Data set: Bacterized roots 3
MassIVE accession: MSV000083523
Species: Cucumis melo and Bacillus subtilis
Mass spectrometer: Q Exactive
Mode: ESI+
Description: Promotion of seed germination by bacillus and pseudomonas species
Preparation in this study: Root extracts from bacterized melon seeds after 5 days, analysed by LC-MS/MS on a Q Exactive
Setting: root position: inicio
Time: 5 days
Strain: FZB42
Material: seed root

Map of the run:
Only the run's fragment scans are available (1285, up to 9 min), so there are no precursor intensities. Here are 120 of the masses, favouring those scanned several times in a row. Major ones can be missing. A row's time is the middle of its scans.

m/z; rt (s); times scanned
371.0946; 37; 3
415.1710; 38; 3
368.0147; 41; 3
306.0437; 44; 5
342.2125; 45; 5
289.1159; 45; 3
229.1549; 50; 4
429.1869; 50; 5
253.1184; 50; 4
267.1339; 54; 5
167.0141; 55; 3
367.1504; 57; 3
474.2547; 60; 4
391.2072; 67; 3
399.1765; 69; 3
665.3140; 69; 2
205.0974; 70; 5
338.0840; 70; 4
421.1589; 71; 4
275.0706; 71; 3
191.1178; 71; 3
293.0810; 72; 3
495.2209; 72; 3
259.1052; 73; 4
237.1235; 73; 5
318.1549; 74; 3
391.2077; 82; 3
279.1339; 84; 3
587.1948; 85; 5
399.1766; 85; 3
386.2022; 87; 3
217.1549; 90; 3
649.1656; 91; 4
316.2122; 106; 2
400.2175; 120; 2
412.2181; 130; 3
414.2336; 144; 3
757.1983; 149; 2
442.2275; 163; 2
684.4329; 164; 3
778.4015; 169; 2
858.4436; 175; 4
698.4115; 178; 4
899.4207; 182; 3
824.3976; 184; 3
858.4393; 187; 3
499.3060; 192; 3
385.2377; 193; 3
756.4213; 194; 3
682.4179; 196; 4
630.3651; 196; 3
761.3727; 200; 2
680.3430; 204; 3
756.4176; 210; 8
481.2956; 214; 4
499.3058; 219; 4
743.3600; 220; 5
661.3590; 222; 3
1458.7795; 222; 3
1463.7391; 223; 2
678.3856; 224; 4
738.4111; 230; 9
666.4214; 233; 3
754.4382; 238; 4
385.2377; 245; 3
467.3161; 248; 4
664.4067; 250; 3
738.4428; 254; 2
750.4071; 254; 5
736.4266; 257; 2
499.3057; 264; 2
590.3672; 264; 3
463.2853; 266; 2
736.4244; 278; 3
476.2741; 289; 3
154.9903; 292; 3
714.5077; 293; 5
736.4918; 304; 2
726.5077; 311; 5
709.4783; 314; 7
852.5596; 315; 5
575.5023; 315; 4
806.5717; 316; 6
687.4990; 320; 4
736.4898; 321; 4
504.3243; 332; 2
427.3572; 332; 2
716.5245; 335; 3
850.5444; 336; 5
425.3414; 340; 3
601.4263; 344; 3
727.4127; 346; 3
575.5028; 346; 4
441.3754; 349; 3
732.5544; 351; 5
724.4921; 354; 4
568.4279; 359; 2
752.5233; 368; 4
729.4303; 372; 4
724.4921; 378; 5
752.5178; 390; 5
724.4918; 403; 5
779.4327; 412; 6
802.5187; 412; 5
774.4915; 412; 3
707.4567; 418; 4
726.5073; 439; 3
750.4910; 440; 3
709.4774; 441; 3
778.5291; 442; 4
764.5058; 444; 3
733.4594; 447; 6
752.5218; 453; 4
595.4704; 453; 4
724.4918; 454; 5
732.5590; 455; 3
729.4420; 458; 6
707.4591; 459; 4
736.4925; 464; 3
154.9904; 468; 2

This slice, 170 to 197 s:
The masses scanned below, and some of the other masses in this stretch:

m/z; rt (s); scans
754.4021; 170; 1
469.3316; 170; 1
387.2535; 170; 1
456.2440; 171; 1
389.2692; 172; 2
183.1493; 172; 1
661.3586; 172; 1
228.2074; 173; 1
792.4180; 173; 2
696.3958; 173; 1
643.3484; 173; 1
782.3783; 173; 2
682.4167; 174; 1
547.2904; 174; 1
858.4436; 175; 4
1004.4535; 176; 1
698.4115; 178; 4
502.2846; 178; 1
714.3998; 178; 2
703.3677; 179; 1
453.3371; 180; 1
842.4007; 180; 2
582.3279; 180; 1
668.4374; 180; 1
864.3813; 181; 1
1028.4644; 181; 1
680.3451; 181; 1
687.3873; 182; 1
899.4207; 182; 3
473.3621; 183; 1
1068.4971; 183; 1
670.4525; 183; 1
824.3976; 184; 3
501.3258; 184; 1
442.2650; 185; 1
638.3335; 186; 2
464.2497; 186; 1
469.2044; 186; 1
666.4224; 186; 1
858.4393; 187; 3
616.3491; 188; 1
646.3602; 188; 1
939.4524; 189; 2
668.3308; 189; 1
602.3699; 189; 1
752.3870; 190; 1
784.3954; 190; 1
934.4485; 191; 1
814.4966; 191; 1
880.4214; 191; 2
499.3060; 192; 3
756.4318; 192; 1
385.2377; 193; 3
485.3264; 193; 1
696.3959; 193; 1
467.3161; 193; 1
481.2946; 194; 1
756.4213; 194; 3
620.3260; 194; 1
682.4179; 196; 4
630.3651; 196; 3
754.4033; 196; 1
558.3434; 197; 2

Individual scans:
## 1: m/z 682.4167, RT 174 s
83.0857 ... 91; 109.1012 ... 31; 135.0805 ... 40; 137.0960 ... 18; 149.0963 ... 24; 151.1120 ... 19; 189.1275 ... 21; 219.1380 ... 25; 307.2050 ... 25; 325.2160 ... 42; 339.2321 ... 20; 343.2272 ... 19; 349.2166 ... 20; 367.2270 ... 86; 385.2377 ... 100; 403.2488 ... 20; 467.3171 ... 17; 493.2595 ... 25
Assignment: Ion C36H60NO11+, likely [M+NH4]+ of C36H56O11; structure open. Confidence 0.96. Likely class: Steroids and steroid derivatives.
Fragment ions: 403.2488 C24H35O5+; 385.2377 C24H33O4+; 367.2270 C24H31O3+; 349.2166 C24H29O2+; 343.2272 C22H31O3+; 339.2321 C23H31O2+; 325.2160 C22H29O2+; 307.2050 C22H27O+; 219.1380 C14H19O2+; 189.1275 C13H17O+; 151.1120 C10H15O+; 149.0963 C10H13O+; 137.0960 C9H13O+; 135.0805 C9H11O+; 109.1012 C8H13+; 83.0857 C6H11+

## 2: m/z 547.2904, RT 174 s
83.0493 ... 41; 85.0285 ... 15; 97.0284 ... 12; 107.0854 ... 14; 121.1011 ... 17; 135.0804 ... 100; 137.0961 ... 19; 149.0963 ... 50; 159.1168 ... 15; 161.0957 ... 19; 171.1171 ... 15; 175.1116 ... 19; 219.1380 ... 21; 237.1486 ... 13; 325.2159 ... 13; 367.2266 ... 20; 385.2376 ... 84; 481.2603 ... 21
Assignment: Composition C30H43O9+; not identified further. Confidence 0.97. Likely class: Steroids and steroid derivatives.
Fragment ions: 481.2603 C29H37O6+; 385.2376 C24H33O4+; 367.2266 C24H31O3+; 325.2159 C22H29O2+; 237.1486 C14H21O3+; 219.1380 C14H19O2+; 175.1116 C12H15O+; 171.1171 C13H15+; 161.0957 C11H13O+; 159.1168 C12H15+; 149.0963 C10H13O+; 137.0961 C9H13O+; 135.0804 C9H11O+; 121.1011 C9H13+; 107.0854 C8H11+; 97.0284 C5H5O2+; 85.0285 C4H5O2+; 83.0493 C5H7O+

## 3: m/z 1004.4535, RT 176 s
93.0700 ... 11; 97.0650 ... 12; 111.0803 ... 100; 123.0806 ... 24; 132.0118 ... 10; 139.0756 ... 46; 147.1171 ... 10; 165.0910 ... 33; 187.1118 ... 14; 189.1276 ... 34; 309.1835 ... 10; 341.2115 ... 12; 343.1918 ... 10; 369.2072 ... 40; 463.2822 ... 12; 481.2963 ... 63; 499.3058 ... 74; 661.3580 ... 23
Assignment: Small ions: 147.1171 C11H15+, 123.0806 C8H11O+, 97.0650 C6H9O+, 93.0700 C7H9+.

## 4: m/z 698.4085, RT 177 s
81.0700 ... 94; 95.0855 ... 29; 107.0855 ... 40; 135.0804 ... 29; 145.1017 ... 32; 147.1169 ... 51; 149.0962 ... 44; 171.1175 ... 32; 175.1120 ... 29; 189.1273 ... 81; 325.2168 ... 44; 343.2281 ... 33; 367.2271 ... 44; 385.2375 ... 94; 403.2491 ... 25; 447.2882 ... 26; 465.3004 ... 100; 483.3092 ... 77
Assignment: Ion C36H60NO12+, likely [M+NH4]+ of C36H56O12; structure open. Confidence 0.99. Likely class: Steroids and steroid derivatives.
Candidates for C36H56O12 [M+NH4]+, with the chance of each: CC(=CC1CC(C)(O)C2C(CC3(C)C4C(O)C=C5C(CC(OC6OC(CO)C(O)C(O)C6O)C(O)C5(C)C)C4(C)C(=O)CC23C)O1)CO: 7%; CC(C)(O)C=CC(O)C(C)(O)C1C(O)CC2(C)C3CC=C4C(CC(OC5OC(CO)C(O)C(O)C5O)C(=O)C4(C)C)C3(C)C(=O)CC12C (in silico): 6%; none of these: 87%
Fragment ions: 403.2491 C24H35O5+; 385.2375 C24H33O4+; 367.2271 C24H31O3+; 343.2281 C22H31O3+; 325.2168 C22H29O2+; 189.1273 C13H17O+; 175.1120 C12H15O+; 171.1175 C13H15+; 149.0962 C10H13O+; 147.1169 C11H15+; 145.1017 C11H13+; 135.0804 C9H11O+; 107.0855 C8H11+; 95.0855 C7H11+; 81.0700 C6H9+

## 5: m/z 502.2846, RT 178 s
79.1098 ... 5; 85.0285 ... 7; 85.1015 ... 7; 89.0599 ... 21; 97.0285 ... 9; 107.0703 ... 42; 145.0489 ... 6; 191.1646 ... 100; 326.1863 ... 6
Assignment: Ion C21H44NO12+, likely [M+NH4]+ of C21H40O12; structure open. Confidence 0.72. Likely class: Organooxygen compounds.
Fragment ions: 191.1646 C10H23O3+; 145.0489 C6H9O4+; 107.0703 C4H11O3+; 97.0285 C5H5O2+; 89.0599 C4H9O2+; 85.1015 C6H13+; 85.0285 C4H5O2+

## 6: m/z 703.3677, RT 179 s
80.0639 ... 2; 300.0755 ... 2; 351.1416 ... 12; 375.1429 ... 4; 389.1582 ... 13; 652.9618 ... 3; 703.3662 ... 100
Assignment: Elutes with scan 4, and the two masses fit one molecule, C36H56O12, as [M+NH4]+ there and [M+Na]+ here. That would make the ion C36H56NaO12+.
Fragment ions: 703.3662 precursor; 351.1416 C16H24NaO7+

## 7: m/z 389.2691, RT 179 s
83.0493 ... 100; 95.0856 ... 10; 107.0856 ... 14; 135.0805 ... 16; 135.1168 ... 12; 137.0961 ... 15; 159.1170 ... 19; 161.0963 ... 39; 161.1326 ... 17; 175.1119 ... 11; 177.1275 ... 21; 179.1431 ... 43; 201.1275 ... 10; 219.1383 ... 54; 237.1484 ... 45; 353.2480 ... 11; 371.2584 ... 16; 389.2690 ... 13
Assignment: Composition C24H37O4+; not identified further. Confidence 0.99.
Fragment ions: 389.2690 precursor; 371.2584 C24H35O3+ loss of H2O; 353.2480 C24H33O2+ loss of 2 H2O; 237.1484 C14H21O3+; 219.1383 C14H19O2+; 201.1275 C14H17O+; 179.1431 C12H19O+; 177.1275 C12H17O+; 175.1119 C12H15O+; 161.1326 C12H17+; 161.0963 C11H13O+; 159.1170 C12H15+; 137.0961 C9H13O+; 135.1168 C10H15+; 135.0805 C9H11O+; 107.0856 C8H11+; 95.0856 C7H11+; 83.0493 C5H7O+

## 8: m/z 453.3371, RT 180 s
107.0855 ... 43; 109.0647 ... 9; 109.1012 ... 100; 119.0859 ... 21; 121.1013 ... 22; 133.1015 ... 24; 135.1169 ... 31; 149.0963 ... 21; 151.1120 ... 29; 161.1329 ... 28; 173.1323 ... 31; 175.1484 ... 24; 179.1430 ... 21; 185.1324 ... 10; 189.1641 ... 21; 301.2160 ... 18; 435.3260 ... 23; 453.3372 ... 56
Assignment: Composition C30H45O3+; not identified further. Confidence 1.00.
Fragment ions: 453.3372 precursor; 435.3260 C30H43O2+ loss of H2O; 301.2160 C20H29O2+; 189.1641 C14H21+; 185.1324 C14H17+; 179.1430 C12H19O+; 175.1484 C13H19+; 173.1323 C13H17+; 161.1329 C12H17+; 151.1120 C10H15O+; 149.0963 C10H13O+; 135.1169 C10H15+; 133.1015 C10H13+; 121.1013 C9H13+; 119.0859 C9H11+; 109.1012 C8H13+; 109.0647 C7H9O+; 107.0855 C8H11+

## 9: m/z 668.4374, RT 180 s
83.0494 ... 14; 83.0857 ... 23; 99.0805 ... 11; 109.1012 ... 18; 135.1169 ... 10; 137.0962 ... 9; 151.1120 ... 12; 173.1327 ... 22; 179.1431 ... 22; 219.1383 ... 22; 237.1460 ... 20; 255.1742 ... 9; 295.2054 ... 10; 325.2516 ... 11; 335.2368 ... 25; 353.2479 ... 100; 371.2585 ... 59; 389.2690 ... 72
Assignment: Ion C36H62NO10+, likely [M+NH4]+ of C36H58O10; structure open. Confidence 0.90. Likely class: Steroids and steroid derivatives.
Fragment ions: 389.2690 C24H37O4+; 371.2585 C24H35O3+; 353.2479 C24H33O2+; 335.2368 C24H31O+; 325.2516 C23H33O+; 295.2054 C21H27O+; 255.1742 C18H23O+; 219.1383 C14H19O2+; 179.1431 C12H19O+; 173.1327 C13H17+; 151.1120 C10H15O+; 137.0962 C9H13O+; 135.1169 C10H15+; 109.1012 C8H13+; 99.0805 C6H11O+; 83.0857 C6H11+; 83.0494 C5H7O+

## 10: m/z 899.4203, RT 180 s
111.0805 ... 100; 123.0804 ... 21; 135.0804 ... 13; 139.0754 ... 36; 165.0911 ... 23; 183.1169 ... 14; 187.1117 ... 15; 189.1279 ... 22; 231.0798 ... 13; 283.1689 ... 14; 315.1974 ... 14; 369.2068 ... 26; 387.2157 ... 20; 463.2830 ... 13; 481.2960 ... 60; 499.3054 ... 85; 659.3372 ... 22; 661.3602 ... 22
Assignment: Small ions: 135.0804 C9H11O+, 123.0804 C8H11O+, 111.0805 C7H11O+.

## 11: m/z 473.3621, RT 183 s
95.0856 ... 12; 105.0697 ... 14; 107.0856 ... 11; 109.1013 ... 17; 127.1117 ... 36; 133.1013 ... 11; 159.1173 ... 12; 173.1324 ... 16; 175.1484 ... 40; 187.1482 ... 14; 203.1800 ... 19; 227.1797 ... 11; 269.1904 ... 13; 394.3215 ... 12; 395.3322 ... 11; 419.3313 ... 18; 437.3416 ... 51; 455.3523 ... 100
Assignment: Composition C30H49O4+; not identified further. Confidence 1.00.
Fragment ions: 455.3523 C30H47O3+ loss of H2O; 437.3416 C30H45O2+ loss of 2 H2O; 419.3313 C30H43O+ loss of 3 H2O; 395.3322 C28H43O+ loss of C2H6O3; 394.3215 C28H42O+•; 269.1904 C19H25O+; 227.1797 C17H23+; 203.1800 C15H23+; 187.1482 C14H19+; 175.1484 C13H19+; 173.1324 C13H17+; 159.1173 C12H15+; 133.1013 C10H13+; 127.1117 C8H15O+; 109.1013 C8H13+; 107.0856 C8H11+; 105.0697 C8H9+; 95.0856 C7H11+

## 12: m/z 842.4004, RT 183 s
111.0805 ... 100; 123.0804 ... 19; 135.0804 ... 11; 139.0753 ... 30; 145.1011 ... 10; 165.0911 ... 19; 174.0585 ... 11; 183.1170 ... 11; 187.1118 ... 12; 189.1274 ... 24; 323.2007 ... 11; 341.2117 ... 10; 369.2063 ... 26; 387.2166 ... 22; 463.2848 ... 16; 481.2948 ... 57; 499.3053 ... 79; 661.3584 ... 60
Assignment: Ion formula probably C41H64NO15S+. Confidence 0.69.
Fragment ions: 499.3053 C30H43O6+; 481.2948 C30H41O5+; 463.2848 C30H39O4+; 387.2166 C23H31O5+; 369.2063 C23H29O4+; 341.2117 C22H29O3+; 323.2007 C22H27O2+; 189.1274 C13H17O+; 187.1118 C13H15O+; 183.1170 C14H15+; 174.0585 C7H12NO2S+; 165.0911 C10H13O2+; 145.1011 C11H13+; 139.0753 C8H11O2+; 135.0804 C9H11O+; 123.0804 C8H11O+; 111.0805 C7H11O+

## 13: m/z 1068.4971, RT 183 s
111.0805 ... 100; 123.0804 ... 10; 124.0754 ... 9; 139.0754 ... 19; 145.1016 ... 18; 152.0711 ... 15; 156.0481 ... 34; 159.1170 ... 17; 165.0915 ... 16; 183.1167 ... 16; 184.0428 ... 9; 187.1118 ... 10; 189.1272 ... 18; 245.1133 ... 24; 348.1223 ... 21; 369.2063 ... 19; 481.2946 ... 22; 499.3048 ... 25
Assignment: Small ions: 165.0915 C10H13O2+, 159.1170 C12H15+, 152.0711 C8H10NO2+, 145.1016 C11H13+, 123.0804 C8H11O+, 111.0805 C7H11O+.

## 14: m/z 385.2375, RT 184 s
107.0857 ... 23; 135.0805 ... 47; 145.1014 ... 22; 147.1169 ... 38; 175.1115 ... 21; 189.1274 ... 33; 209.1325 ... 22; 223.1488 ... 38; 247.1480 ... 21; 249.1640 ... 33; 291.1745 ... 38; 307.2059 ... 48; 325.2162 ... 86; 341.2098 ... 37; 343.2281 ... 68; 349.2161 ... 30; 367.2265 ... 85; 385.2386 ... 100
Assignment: Composition C24H33O4+; not identified further. Confidence 1.00. Likely class: Steroids and steroid derivatives.
Fragment ions: 385.2386 precursor; 367.2265 C24H31O3+ loss of H2O; 349.2161 C24H29O2+ loss of 2 H2O; 343.2281 C22H31O3+ loss of C2H2O; 341.2098 C22H29O3+ loss of C2H4O; 325.2162 C22H29O2+ loss of C2H4O2; 307.2059 C22H27O+ loss of C2H6O3; 291.1745 C21H23O+; 249.1640 C19H21+; 223.1488 C17H19+; 209.1325 C16H17+; 189.1274 C13H17O+; 175.1115 C12H15O+; 147.1169 C11H15+; 145.1014 C11H13+; 135.0805 C9H11O+; 107.0857 C8H11+

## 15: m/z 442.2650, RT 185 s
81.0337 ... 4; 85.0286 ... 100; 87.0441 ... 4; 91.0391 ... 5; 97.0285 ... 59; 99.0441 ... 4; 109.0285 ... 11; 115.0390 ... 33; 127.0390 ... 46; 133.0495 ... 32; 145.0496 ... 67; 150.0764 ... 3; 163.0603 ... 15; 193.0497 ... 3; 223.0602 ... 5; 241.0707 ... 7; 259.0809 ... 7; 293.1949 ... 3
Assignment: Putatively 2-octoxy-6-[[(2S,3R,4S,5R)-3,4,5-trihydroxyoxan-2-yl]oxymethyl]oxane-3,4,5-triol (C19H36O10, [M+NH4]+): CCCCCCCCOC1OC(COC2OCC(O)C(O)C2O)C(O)C(O)C1O Isomers are not excluded. Belongs to Fatty Acyls.
Fragment ions: 293.1949 C14H29O6+; 241.0707 C11H13O6+; 223.0602 C11H11O5+; 193.0497 C10H9O4+; 163.0603 C6H11O5+; 150.0764 C5H12NO4+; 145.0496 C6H9O4+; 133.0495 C5H9O4+; 127.0390 C6H7O3+; 115.0390 C5H7O3+; 109.0285 C6H5O2+; 99.0441 C5H7O2+; 97.0285 C5H5O2+; 91.0391 C3H7O3+; 87.0441 C4H7O2+; 85.0286 C4H5O2+

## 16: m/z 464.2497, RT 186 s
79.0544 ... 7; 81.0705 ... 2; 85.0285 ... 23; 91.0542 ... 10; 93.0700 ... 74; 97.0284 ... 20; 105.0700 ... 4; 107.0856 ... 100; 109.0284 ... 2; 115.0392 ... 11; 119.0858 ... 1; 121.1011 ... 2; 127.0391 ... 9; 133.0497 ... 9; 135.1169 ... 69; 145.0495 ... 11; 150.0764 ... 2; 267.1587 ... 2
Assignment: C21H34O10, [M+NH4]+: CC1(C)C2CC=C(COC3OC(COC4OCC(O)(CO)C4O)C(O)C(O)C3O)C1C2 or an isomer (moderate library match). (Lipids and lipid-like molecules > Prenol lipids).
Fragment ions: 267.1587 C15H23O4+; 150.0764 C5H12NO4+; 145.0495 C6H9O4+; 135.1169 C10H15+; 133.0497 C5H9O4+; 127.0391 C6H7O3+; 119.0858 C9H11+; 115.0392 C5H7O3+; 109.0284 C6H5O2+; 107.0856 C8H11+; 105.0700 C8H9+; 97.0284 C5H5O2+; 93.0700 C7H9+; 91.0542 C7H7+; 85.0285 C4H5O2+; 79.0544 C6H7+

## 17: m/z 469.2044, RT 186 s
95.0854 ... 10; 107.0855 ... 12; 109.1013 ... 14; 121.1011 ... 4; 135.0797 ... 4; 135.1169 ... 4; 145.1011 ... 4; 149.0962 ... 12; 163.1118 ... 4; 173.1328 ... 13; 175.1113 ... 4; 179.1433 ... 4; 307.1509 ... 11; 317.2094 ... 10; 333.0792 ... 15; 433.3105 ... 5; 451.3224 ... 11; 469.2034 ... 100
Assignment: Elutes with scan 16, and together they fit one molecule, C21H34O10, as [M+NH4]+ there and [M+Na]+ here. That would make the ion C21H34NaO10+.
Fragment ions: 469.2034 precursor; 333.0792 C11H18NaO10+; 317.2094 C18H30NaO3+; 307.1509 C15H24NaO5+; 179.1433 C12H19O+; 175.1113 C12H15O+; 173.1328 C13H17+; 163.1118 C11H15O+; 149.0962 C10H13O+; 145.1011 C11H13+; 135.1169 C10H15+; 135.0797 C9H11O+; 121.1011 C9H13+; 109.1013 C8H13+; 107.0855 C8H11+; 95.0854 C7H11+

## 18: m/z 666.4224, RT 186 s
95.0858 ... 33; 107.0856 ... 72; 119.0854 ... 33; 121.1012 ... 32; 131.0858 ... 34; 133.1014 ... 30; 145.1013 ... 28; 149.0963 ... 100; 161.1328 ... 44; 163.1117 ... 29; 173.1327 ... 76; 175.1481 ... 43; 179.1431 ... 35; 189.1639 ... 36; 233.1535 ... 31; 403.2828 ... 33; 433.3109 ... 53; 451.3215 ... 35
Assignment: Ion C36H60NO10+, likely [M+NH4]+ of C36H56O10; structure open. Confidence 0.94.
Fragment ions: 403.2828 C25H39O4+; 233.1535 C15H21O2+; 189.1639 C14H21+; 179.1431 C12H19O+; 175.1481 C13H19+; 173.1327 C13H17+; 163.1117 C11H15O+; 161.1328 C12H17+; 149.0963 C10H13O+; 145.1013 C11H13+; 133.1014 C10H13+; 131.0858 C10H11+; 121.1012 C9H13+; 119.0854 C9H11+; 107.0856 C8H11+; 95.0858 C7H11+

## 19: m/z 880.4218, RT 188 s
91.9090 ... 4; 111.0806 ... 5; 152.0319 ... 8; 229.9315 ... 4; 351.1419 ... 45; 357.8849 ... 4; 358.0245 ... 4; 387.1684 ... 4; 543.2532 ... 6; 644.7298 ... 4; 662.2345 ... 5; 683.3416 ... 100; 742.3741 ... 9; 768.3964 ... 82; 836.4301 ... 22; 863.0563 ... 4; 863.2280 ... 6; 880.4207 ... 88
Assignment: Mass differences fit CO2 to 836.4301. Small ions: 111.0806 C7H11O+.

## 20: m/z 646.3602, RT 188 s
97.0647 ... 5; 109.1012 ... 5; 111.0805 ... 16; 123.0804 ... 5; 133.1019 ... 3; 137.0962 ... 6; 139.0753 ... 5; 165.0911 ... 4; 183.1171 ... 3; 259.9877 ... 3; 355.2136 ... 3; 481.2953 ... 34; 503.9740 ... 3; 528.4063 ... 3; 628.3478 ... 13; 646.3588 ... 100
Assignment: Ion formula probably C35H52NO10+. Confidence 0.81.
Fragment ions: 646.3588 precursor; 628.3478 C35H50NO9+ loss of H2O; 481.2953 C30H41O5+; 183.1171 C14H15+; 165.0911 C10H13O2+; 139.0753 C8H11O2+; 137.0962 C9H13O+; 133.1019 C10H13+; 123.0804 C8H11O+; 111.0805 C7H11O+; 109.1012 C8H13+; 97.0647 C6H9O+

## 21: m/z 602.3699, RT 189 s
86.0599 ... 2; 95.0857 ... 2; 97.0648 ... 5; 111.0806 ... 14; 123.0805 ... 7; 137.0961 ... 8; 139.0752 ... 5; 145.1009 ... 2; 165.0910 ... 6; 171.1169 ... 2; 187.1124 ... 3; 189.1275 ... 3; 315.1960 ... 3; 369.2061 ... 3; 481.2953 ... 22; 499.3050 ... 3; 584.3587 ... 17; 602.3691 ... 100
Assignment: Composition C34H52NO8+; not identified further. Confidence 0.92.
Fragment ions: 602.3691 precursor; 584.3587 C34H50NO7+ loss of H2O; 499.3050 C30H43O6+; 481.2953 C30H41O5+; 369.2061 C23H29O4+; 315.1960 C20H27O3+; 189.1275 C13H17O+; 187.1124 C13H15O+; 171.1169 C13H15+; 165.0910 C10H13O2+; 145.1009 C11H13+; 139.0752 C8H11O2+; 137.0961 C9H13O+; 123.0805 C8H11O+; 111.0806 C7H11O+; 97.0648 C6H9O+; 95.0857 C7H11+; 86.0599 C4H8NO+

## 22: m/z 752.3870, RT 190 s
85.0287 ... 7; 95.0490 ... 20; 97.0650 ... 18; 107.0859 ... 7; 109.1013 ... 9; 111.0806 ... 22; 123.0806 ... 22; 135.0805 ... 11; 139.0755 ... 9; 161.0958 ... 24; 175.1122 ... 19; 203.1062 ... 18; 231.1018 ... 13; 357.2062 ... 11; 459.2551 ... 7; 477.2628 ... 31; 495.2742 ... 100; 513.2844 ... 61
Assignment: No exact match. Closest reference: Cucurbitacin B 2-O-beta-D-glucoside, CC(=O)OC(C)(C)C=CC(=O)C(C)(O)C1C(O)CC2(C)C3CC=C4C(CC(OC5OC(CO)C(O)C(O)C5O)C(=O)C4(C)C)C3(C)C(=O)CC12C ([M+NH4]+ 738.4059), shifted by +13.9793 (+O -H2). So [M+NH4]+ of C38H54O14. The formula is firmer than the structure.
Fragment ions: 513.2844 C30H41O7+; 495.2742 C30H39O6+; 357.2062 C22H29O4+; 231.1018 C14H15O3+; 203.1062 C13H15O2+; 175.1122 C12H15O+; 161.0958 C11H13O+; 139.0755 C8H11O2+; 135.0805 C9H11O+; 123.0806 C8H11O+; 111.0806 C7H11O+; 109.1013 C8H13+; 107.0859 C8H11+; 97.0650 C6H9O+; 95.0490 C6H7O+

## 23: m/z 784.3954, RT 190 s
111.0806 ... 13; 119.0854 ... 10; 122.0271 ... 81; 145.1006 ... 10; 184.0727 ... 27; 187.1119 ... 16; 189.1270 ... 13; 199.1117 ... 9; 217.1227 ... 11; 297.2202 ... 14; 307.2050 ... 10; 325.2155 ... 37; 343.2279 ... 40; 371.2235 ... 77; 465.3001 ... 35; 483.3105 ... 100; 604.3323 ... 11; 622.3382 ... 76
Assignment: Ion C39H62NO13S+, likely [M+H]+ of C39H61NO13S; structure open. Confidence 0.74.
Fragment ions: 483.3105 C30H43O5+; 465.3001 C30H41O4+; 343.2279 C22H31O3+; 325.2155 C22H29O2+; 307.2050 C22H27O+; 297.2202 C21H29O+; 217.1227 C14H17O2+; 199.1117 C14H15O+; 189.1270 C13H17O+; 187.1119 C13H15O+; 145.1006 C11H13+; 122.0271 C3H8NO2S+; 119.0854 C9H11+; 111.0806 C7H11O+

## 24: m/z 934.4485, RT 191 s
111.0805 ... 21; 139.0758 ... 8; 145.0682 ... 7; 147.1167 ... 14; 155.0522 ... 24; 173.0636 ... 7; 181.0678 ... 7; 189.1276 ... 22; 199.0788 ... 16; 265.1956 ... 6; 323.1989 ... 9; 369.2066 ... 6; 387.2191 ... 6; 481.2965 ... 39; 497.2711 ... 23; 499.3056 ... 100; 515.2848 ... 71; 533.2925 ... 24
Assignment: Small ions: 147.1167 C11H15+, 139.0758 C8H11O2+, 111.0805 C7H11O+.

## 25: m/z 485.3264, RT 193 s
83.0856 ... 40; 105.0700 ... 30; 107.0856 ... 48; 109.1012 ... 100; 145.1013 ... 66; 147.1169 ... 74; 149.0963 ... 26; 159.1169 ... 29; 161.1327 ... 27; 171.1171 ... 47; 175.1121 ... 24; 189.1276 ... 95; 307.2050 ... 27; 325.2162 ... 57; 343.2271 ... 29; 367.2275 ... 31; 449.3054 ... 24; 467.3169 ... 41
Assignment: Composition C30H45O5+; not identified further. Confidence 1.00. Likely class: Steroids and steroid derivatives.
Fragment ions: 467.3169 C30H43O4+ loss of H2O; 449.3054 C30H41O3+ loss of 2 H2O; 367.2275 C24H31O3+; 343.2271 C22H31O3+; 325.2162 C22H29O2+; 307.2050 C22H27O+; 189.1276 C13H17O+; 175.1121 C12H15O+; 171.1171 C13H15+; 161.1327 C12H17+; 159.1169 C12H15+; 149.0963 C10H13O+; 147.1169 C11H15+; 145.1013 C11H13+; 109.1012 C8H13+; 107.0856 C8H11+; 105.0700 C8H9+; 83.0856 C6H11+

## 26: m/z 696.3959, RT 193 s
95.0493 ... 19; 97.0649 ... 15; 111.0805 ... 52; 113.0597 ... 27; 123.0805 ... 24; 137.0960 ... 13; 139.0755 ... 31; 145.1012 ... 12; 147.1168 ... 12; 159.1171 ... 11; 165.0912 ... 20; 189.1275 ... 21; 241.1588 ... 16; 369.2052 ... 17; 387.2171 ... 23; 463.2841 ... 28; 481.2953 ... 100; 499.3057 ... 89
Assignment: Tentative: arvenin III (C36H54O12, [M+NH4]+), CC(C)(O)C=CC(=O)C(C)(O)C1C(O)CC2(C)C3CC=C4C(CC(OC5OC(CO)C(O)C(O)C5O)C(=O)C4(C)C)C3(C)C(=O)CC12C, or a close isomer. Belongs to Lipids and lipid-like molecules / Steroids and steroid derivatives.
Fragment ions: 499.3057 C30H43O6+; 387.2171 C23H31O5+; 369.2052 C23H29O4+; 241.1588 C17H21O+; 189.1275 C13H17O+; 159.1171 C12H15+; 147.1168 C11H15+; 145.1012 C11H13+; 139.0755 C8H11O2+; 137.0960 C9H13O+; 123.0805 C8H11O+; 113.0597 C6H9O2+; 111.0805 C7H11O+; 97.0649 C6H9O+; 95.0493 C6H7O+

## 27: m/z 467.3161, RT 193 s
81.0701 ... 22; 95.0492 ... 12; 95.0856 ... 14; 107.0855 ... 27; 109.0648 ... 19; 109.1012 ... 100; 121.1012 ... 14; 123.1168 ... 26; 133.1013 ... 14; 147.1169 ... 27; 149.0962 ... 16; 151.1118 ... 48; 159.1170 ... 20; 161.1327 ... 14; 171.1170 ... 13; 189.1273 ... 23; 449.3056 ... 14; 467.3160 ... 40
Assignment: Composition C30H43O4+; not identified further. Possibly formed in the source. Confidence 0.97.
Fragment ions: 467.3160 precursor; 449.3056 C30H41O3+ loss of H2O; 189.1273 C13H17O+; 171.1170 C13H15+; 161.1327 C12H17+; 159.1170 C12H15+; 151.1118 C10H15O+; 149.0962 C10H13O+; 147.1169 C11H15+; 133.1013 C10H13+; 123.1168 C9H15+; 121.1012 C9H13+; 109.1012 C8H13+; 109.0648 C7H9O+; 107.0855 C8H11+; 95.0856 C7H11+; 95.0492 C6H7O+; 81.0701 C6H9+

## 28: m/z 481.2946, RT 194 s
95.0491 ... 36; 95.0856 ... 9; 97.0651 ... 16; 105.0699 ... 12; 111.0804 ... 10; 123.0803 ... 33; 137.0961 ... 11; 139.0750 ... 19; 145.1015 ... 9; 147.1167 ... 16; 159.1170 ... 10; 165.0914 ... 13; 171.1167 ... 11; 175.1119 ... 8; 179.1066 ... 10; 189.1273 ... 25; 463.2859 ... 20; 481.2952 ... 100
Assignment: Composition C30H41O5+; not identified further. Confidence 1.00. Likely class: Steroids and steroid derivatives.
Fragment ions: 481.2952 precursor; 463.2859 C30H39O4+ loss of H2O; 189.1273 C13H17O+; 179.1066 C11H15O2+; 175.1119 C12H15O+; 171.1167 C13H15+; 165.0914 C10H13O2+; 159.1170 C12H15+; 147.1167 C11H15+; 145.1015 C11H13+; 139.0750 C8H11O2+; 137.0961 C9H13O+; 123.0803 C8H11O+; 111.0804 C7H11O+; 105.0699 C8H9+; 97.0651 C6H9O+; 95.0856 C7H11+; 95.0491 C6H7O+

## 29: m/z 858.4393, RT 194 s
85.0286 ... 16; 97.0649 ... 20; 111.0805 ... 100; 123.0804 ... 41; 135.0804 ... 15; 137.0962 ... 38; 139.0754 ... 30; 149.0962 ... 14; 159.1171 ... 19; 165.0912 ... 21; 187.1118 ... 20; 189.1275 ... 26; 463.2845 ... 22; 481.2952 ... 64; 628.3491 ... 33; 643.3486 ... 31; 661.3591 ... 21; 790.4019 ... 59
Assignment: Small ions: 159.1171 C12H15+, 149.0962 C10H13O+, 137.0962 C9H13O+, 135.0804 C9H11O+, 123.0804 C8H11O+, 111.0805 C7H11O+, 97.0649 C6H9O+, 85.0286 C4H5O2+.

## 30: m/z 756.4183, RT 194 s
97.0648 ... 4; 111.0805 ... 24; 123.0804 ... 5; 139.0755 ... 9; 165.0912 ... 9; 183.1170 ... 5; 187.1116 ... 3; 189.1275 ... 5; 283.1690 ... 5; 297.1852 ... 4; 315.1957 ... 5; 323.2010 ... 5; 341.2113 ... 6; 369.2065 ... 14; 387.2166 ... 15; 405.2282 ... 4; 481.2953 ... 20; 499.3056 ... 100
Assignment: Ion C38H62NO14+, likely [M+NH4]+ of C38H58O14; structure open. Confidence 0.72. Likely class: Steroids and steroid derivatives.
Candidates for C38H58O14 [M+NH4]+, with the chance of each: CC(=O)OC(C)(C)C=CC(=O)C(C)(O)C1C(O)CC2(C)C3C(O)C=C4C(CC(OC5OC(CO)C(O)C(O)C5O)C(O)C4(C)C)C3(C)C(=O)CC12C (in silico): 10%; none of these: 90%
Fragment ions: 499.3056 C30H43O6+; 387.2166 C23H31O5+; 369.2065 C23H29O4+; 341.2113 C22H29O3+; 323.2010 C22H27O2+; 315.1957 C20H27O3+; 283.1690 C19H23O2+; 189.1275 C13H17O+; 183.1170 C14H15+; 165.0912 C10H13O2+; 139.0755 C8H11O2+; 123.0804 C8H11O+; 111.0805 C7H11O+

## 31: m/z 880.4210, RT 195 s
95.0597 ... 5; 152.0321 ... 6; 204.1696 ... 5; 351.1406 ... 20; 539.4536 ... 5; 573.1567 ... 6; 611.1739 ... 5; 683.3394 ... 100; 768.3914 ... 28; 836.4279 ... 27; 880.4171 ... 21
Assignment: Mass differences fit CO2 to 836.4279. Small ions: 95.0597 C5H7N2+.

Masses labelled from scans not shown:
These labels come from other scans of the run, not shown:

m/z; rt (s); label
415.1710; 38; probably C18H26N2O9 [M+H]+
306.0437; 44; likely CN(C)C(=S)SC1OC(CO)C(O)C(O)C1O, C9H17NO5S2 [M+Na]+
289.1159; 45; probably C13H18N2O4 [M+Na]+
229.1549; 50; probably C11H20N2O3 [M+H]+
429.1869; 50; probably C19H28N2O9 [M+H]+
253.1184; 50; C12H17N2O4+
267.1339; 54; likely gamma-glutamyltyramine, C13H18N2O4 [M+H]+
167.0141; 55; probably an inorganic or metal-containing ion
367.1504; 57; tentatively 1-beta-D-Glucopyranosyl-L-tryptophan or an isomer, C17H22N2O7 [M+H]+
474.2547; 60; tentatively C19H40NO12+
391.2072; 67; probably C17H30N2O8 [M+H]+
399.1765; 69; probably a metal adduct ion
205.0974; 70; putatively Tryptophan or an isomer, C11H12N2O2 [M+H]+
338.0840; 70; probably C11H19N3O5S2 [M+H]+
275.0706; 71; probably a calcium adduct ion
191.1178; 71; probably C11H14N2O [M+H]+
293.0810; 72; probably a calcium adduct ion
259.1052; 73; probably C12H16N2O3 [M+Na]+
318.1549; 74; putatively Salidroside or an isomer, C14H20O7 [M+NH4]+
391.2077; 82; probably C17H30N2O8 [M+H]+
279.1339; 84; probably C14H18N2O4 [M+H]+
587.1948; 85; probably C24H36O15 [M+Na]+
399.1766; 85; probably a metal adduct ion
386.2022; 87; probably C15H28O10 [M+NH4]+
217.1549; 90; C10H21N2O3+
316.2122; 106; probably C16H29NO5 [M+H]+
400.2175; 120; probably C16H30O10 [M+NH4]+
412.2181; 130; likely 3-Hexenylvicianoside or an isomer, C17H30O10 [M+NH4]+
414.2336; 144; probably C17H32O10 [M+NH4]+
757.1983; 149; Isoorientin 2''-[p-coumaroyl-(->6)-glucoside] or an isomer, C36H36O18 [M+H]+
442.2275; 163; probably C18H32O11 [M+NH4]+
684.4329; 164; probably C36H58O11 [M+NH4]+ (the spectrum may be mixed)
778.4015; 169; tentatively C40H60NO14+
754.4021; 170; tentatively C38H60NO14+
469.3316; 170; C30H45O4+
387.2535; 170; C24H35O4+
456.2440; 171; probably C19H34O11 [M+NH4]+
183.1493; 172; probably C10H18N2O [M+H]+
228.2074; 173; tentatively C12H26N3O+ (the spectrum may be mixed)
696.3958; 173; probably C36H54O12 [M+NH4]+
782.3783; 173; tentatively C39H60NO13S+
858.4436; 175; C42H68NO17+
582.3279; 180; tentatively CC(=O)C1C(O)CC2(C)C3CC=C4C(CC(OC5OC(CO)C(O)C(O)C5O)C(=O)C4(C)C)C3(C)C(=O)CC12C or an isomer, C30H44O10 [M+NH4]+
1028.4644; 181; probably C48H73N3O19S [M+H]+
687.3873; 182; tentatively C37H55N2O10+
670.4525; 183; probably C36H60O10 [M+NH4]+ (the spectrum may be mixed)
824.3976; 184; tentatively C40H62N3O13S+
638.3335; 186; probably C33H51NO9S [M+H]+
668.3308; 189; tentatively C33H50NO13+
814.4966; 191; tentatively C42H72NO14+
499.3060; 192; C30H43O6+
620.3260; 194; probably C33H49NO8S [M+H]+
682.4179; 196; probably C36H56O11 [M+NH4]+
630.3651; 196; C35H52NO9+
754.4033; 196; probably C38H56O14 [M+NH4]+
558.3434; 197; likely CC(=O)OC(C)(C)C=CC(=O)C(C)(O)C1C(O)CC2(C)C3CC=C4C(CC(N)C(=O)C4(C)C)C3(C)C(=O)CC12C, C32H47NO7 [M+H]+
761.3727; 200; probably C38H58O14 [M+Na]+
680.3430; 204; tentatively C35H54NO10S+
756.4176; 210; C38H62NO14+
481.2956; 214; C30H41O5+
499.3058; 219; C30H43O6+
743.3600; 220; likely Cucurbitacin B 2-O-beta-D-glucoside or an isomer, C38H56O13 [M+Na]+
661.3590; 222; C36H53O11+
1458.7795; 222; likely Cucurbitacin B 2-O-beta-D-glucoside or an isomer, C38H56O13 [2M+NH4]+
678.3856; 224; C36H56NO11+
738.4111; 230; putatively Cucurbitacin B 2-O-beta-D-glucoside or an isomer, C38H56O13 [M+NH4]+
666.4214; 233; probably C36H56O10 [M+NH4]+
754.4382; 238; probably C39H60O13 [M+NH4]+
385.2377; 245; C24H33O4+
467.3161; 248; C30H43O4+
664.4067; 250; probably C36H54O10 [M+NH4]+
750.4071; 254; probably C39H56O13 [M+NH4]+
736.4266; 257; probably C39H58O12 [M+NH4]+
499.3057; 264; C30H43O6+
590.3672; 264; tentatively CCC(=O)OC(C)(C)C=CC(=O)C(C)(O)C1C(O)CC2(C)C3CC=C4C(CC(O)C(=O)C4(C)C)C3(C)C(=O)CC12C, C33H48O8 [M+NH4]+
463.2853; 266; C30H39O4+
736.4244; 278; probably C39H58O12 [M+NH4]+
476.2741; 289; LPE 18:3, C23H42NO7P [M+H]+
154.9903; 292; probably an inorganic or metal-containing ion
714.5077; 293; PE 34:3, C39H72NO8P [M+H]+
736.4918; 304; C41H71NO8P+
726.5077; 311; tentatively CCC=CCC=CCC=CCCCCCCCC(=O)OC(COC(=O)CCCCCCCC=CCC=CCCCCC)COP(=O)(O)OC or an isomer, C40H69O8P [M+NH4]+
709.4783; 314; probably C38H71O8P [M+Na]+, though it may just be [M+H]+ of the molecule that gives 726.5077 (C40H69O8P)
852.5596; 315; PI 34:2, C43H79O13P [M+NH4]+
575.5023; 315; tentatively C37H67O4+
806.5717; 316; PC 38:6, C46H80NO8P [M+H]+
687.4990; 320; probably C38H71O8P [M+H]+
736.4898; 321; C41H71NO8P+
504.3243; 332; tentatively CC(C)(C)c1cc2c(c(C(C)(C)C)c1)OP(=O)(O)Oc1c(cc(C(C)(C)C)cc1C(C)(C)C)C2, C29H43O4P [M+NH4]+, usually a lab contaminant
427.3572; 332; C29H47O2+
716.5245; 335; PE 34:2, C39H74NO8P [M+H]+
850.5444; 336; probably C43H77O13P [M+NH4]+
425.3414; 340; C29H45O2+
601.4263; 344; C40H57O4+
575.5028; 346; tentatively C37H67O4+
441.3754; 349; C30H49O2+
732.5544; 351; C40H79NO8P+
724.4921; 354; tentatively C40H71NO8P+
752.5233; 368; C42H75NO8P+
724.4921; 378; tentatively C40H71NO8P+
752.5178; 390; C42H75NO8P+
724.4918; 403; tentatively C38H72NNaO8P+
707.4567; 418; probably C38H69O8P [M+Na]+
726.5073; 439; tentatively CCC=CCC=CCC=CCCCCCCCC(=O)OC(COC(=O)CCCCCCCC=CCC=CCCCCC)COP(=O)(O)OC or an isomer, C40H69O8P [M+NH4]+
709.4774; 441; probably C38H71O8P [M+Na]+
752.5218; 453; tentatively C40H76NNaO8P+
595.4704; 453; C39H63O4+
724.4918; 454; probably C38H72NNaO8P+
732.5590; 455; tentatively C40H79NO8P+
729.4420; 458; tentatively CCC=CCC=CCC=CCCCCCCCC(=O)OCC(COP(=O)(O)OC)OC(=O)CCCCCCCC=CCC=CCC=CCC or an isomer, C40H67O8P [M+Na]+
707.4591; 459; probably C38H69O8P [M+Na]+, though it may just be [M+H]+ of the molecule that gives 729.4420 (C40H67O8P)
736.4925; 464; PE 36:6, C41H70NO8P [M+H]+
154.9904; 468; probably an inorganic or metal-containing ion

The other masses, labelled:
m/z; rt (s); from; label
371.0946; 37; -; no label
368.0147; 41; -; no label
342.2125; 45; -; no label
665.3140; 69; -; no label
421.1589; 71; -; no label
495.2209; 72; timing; probably [2M+Na]+ of the molecule that gives 259.1052 (C12H16N2O3)
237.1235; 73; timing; probably [M+H]+ of the molecule that gives 259.1052 (C12H16N2O3)
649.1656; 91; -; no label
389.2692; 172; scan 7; C24H37O4+
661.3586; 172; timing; probably [M+H-H2O]+ of the molecule that gives 696.3958 (C36H54O12)
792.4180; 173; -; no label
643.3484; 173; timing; probably [M+H-2H2O]+ of the molecule that gives 696.3958 (C36H54O12)
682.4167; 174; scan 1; probably C36H56O11 [M+NH4]+
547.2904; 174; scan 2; C30H43O9+
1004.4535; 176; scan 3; no label
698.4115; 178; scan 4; probably C36H56O12 [M+NH4]+
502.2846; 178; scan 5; probably C21H40O12 [M+NH4]+
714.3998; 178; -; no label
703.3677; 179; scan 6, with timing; probably [M+Na]+ of the molecule that gives 698.4115 (C36H56O12)
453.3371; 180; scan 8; C30H45O3+
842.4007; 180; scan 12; tentatively C41H64NO15S+
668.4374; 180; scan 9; probably C36H58O10 [M+NH4]+
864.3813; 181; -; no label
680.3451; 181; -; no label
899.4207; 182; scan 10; no label
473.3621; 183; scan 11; C30H49O4+
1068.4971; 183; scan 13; no label
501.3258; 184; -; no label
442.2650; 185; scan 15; putatively 2-octoxy-6-[[(2S,3R,4S,5R)-3,4,5-trihydroxyoxan-2-yl]oxymethyl]oxane-3,4,5-triol or an isomer, C19H36O10 [M+NH4]+
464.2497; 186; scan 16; tentatively CC1(C)C2CC=C(COC3OC(COC4OCC(O)(CO)C4O)C(O)C(O)C3O)C1C2 or an isomer, C21H34O10 [M+NH4]+
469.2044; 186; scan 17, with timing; probably [M+Na]+ of the molecule that gives 464.2497 (C21H34O10)
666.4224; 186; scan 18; probably C36H56O10 [M+NH4]+
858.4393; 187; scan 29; no label
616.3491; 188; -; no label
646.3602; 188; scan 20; tentatively C35H52NO10+
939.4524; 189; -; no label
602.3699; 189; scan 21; C34H52NO8+
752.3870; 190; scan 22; probably C38H54O14 [M+NH4]+
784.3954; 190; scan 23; probably C39H61NO13S [M+H]+
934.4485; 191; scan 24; no label
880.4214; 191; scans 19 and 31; no label
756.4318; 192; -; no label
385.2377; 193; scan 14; C24H33O4+
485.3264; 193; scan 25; C30H45O5+
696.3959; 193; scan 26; tentatively arvenin III or an isomer, C36H54O12 [M+NH4]+
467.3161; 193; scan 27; C30H43O4+
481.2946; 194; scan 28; C30H41O5+
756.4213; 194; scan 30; probably C38H58O14 [M+NH4]+
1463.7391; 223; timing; probably [2M+Na]+ of the molecule that gives 1458.7795 (likely Cucurbitacin B 2-O-beta-D-glucoside or an isomer)
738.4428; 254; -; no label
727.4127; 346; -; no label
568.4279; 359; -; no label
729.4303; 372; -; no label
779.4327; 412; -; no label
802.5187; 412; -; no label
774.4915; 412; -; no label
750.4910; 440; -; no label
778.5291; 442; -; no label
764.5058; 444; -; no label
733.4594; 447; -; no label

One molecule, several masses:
- At 73 s, 3 masses probably come from one molecule, C12H16N2O3: 259.1052 [M+Na]+, 237.1235 [M+H]+ and 495.2209 [2M+Na]+.
- At 173 s, 3 masses probably come from one molecule, C36H54O12: 696.3958 [M+NH4]+, 661.3586 [M+H-H2O]+ and 643.3484 [M+H-2H2O]+.
- At 178 s, 2 masses probably come from one molecule, C36H56O12: 698.4115 [M+NH4]+ and 703.3677 [M+Na]+.
- At 186 s, 2 masses probably come from one molecule, tentatively CC1(C)C2CC=C(COC3OC(COC4OCC(O)(CO)C4O)C(O)C(O)C3O)C1C2 or an isomer (C21H34O10): 464.2497 [M+NH4]+ and 469.2044 [M+Na]+.
- At 222 s, 2 masses probably come from one molecule, likely Cucurbitacin B 2-O-beta-D-glucoside or an isomer (C38H56O13): 1458.7795 [2M+NH4]+ and 1463.7391 [2M+Na]+.